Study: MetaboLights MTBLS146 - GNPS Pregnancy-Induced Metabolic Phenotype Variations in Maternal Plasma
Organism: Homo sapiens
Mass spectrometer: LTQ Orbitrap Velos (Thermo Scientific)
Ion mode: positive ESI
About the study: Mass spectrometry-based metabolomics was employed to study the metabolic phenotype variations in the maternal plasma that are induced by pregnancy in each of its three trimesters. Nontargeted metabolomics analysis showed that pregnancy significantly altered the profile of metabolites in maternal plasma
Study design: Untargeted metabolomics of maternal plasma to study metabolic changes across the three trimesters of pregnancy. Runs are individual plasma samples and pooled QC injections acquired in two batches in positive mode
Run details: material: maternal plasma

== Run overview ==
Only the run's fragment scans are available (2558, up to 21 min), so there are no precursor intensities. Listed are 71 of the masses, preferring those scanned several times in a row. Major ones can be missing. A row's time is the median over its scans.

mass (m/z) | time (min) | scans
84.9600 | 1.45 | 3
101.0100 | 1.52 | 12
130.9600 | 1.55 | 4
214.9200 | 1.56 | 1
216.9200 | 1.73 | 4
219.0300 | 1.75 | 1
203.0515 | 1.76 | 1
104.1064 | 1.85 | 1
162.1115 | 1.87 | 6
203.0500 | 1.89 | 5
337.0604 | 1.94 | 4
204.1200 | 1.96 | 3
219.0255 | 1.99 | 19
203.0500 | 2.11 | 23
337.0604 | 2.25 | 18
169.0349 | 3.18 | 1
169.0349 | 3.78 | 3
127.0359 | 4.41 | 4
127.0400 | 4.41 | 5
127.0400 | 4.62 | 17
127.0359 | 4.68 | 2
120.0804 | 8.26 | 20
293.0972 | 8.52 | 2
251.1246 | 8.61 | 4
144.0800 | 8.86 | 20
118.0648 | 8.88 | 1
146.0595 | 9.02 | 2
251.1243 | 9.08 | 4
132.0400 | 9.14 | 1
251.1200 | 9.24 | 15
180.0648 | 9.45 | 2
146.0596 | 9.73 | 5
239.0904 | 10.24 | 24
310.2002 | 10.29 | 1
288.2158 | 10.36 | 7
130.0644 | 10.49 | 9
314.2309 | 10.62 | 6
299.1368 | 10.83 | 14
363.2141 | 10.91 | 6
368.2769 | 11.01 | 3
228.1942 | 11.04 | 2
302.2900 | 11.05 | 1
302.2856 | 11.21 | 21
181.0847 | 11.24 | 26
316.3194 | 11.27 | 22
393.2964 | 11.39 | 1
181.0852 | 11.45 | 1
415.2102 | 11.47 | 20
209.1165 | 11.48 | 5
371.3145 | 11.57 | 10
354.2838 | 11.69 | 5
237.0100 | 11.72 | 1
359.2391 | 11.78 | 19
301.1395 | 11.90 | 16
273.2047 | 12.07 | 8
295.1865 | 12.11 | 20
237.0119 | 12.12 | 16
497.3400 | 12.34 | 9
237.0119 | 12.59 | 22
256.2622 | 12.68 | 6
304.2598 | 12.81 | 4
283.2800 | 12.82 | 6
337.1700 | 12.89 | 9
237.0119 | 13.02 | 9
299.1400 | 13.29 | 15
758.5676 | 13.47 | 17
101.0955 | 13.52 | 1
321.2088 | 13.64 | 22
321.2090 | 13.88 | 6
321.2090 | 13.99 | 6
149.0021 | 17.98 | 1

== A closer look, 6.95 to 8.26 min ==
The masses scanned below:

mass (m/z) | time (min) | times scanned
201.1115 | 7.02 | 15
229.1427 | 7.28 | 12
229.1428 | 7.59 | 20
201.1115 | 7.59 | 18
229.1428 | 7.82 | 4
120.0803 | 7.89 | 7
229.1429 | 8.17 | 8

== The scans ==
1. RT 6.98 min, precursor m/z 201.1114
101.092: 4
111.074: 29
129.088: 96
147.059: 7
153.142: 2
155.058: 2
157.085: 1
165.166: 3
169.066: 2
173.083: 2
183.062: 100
Best ion formula, uncertain: C10H17O4+. This scan alone may not settle the call. Some main peaks are unassigned, so the spectrum may be mixed.

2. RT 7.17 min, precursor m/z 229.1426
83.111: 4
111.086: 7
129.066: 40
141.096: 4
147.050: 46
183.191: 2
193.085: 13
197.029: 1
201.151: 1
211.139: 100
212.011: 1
Best ion formula, uncertain: C12H21O4+. This scan alone may not settle the call. Some main peaks are unassigned, so the spectrum may be mixed.

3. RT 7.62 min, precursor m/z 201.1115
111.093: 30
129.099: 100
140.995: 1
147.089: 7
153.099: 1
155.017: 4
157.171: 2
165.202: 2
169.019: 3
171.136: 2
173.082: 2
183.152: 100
Best ion formula, uncertain: C10H17O4+. This scan alone may not settle the call. Some main peaks are unassigned, so the spectrum may be mixed.

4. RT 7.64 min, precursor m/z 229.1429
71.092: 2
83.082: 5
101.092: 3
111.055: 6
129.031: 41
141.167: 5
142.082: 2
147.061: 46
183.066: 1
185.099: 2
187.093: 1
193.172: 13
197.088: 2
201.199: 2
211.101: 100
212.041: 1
The ion is C12H21O4+. This scan alone may not settle the call. Some main peaks are unassigned, so the spectrum may be mixed.

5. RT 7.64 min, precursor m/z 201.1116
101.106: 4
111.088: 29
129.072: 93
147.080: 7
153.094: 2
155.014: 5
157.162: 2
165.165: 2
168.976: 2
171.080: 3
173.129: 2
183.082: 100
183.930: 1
Best ion formula, uncertain: C10H17O4+. This scan alone may not settle the call. Some main peaks are unassigned, so the spectrum may be mixed.

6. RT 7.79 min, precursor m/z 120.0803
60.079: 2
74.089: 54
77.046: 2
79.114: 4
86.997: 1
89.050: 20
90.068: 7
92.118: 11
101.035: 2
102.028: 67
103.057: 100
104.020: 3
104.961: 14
The ion is C8H10N+. This scan alone may not settle the call. Some main peaks are unassigned, so the spectrum may be mixed.

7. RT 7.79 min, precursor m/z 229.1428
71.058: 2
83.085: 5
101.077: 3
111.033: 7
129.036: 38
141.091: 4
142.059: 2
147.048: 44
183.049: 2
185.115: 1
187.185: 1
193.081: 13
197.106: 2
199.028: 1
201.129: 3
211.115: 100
Best ion formula, uncertain: C12H21O4+. This scan alone may not settle the call. Some main peaks are unassigned, so the spectrum may be mixed.

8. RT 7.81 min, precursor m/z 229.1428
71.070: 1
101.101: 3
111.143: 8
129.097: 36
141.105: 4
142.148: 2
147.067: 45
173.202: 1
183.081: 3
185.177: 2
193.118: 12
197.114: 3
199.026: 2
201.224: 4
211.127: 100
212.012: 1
Best ion formula, uncertain: C12H21O4+. This scan alone may not settle the call. Some main peaks are unassigned, so the spectrum may be mixed.

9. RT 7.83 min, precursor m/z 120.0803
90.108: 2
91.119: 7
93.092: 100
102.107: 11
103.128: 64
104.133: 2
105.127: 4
Best ion formula, uncertain: C8H10N+. This scan alone may not settle the call. Some main peaks are unassigned, so the spectrum may be mixed.

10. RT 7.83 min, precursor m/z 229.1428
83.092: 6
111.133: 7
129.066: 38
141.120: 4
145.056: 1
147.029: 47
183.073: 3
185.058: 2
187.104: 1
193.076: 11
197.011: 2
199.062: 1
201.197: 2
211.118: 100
Best ion formula, uncertain: C12H21O4+. This scan alone may not settle the call. Some main peaks are unassigned, so the spectrum may be mixed.

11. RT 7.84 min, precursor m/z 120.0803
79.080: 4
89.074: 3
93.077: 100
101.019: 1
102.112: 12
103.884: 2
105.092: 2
Best ion formula, uncertain: C8H10N+. This scan alone may not settle the call. Some main peaks are unassigned, so the spectrum may be mixed.

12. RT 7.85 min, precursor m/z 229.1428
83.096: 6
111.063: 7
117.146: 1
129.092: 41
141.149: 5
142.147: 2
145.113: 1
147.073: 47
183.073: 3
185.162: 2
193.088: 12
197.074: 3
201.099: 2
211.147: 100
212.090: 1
Best ion formula, uncertain: C12H21O4+. This scan alone may not settle the call. Some main peaks are unassigned, so the spectrum may be mixed.

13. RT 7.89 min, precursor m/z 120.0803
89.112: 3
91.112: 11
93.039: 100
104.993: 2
Best ion formula, uncertain: C8H10N+. This scan alone may not settle the call. Some main peaks are unassigned, so the spectrum may be mixed.

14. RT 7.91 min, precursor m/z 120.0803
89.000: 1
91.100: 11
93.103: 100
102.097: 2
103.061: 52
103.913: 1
Best ion formula, uncertain: C8H10N+. This scan alone may not settle the call. Some main peaks are unassigned, so the spectrum may be mixed.

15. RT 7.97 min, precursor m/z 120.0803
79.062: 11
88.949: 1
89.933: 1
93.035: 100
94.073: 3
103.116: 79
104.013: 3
Best ion formula, uncertain: C8H10N+. This scan alone may not settle the call. Some main peaks are unassigned, so the spectrum may be mixed.

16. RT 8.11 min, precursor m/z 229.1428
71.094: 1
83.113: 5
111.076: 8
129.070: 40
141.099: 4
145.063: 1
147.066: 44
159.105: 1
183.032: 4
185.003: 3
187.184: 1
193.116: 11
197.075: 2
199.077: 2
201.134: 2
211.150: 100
Best ion formula, uncertain: C12H21O4+. This scan alone may not settle the call. Some main peaks are unassigned, so the spectrum may be mixed.

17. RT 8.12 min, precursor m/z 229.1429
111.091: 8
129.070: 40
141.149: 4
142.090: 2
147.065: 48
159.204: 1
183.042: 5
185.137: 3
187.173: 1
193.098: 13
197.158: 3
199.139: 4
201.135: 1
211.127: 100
Best ion formula, uncertain: C12H21O4+. This scan alone may not settle the call. Some main peaks are unassigned, so the spectrum may be mixed.

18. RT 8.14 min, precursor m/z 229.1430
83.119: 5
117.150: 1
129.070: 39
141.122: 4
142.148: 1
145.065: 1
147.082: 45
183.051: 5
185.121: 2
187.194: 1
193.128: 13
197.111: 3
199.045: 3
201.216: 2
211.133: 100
Best ion formula, uncertain: C12H21O4+. This scan alone may not settle the call. (p = 0.68).
Assigned peaks:
- 129.070 C10H9+
- 211.133 C12H19O3+ loss of H2O

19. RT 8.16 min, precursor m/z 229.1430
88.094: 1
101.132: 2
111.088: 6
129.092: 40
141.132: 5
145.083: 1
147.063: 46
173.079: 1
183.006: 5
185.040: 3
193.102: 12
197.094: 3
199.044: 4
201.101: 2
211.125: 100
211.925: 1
Best ion formula, uncertain: C12H21O4+. This scan alone may not settle the call. Some main peaks are unassigned, so the spectrum may be mixed.

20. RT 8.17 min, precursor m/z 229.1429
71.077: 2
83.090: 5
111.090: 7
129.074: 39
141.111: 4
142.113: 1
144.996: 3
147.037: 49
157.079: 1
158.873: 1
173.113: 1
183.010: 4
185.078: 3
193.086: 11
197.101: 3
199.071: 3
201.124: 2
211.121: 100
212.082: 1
The ion is C12H21O4+. This scan alone may not settle the call. Some main peaks are unassigned, so the spectrum may be mixed.

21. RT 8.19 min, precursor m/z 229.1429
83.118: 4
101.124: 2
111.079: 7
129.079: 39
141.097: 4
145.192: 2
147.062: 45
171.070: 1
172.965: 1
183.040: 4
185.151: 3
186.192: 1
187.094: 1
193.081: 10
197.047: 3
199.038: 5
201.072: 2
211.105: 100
The ion is C12H21O4+. This scan alone may not settle the call. Some main peaks are unassigned, so the spectrum may be mixed.

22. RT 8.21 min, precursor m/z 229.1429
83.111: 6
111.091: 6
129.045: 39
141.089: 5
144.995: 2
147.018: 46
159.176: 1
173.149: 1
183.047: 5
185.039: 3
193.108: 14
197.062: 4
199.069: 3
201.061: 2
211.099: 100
Best ion formula, uncertain: C12H21O4+. This scan alone may not settle the call. Some main peaks are unassigned, so the spectrum may be mixed.

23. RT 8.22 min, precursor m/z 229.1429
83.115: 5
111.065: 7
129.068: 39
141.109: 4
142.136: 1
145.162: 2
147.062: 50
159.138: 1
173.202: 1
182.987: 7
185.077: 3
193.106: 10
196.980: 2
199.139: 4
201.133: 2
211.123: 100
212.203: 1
The ion is C12H21O4+. This scan alone may not settle the call. Some main peaks are unassigned, so the spectrum may be mixed.

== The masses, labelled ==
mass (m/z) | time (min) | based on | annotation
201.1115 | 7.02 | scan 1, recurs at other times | tentatively C10H17O4+ (the spectrum may be mixed) (perhaps background, or a peak's tail)
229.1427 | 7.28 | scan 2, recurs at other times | tentatively C12H21O4+ (the spectrum may be mixed) (perhaps background, or a peak's tail)
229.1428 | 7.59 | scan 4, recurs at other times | probably C12H21O4+ (the spectrum may be mixed) (perhaps background, or a peak's tail)
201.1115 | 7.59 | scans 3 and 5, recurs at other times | tentatively C10H17O4+ (the spectrum may be mixed) (perhaps background, or a peak's tail)
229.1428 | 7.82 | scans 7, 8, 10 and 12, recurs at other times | tentatively C12H21O4+ (the spectrum may be mixed) (perhaps background, or a peak's tail)
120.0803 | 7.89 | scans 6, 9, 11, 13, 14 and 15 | probably C8H10N+ (the spectrum may be mixed)
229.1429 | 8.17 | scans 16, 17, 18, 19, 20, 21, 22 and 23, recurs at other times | tentatively C12H21O4+ (the spectrum may be mixed) (perhaps background, or a peak's tail)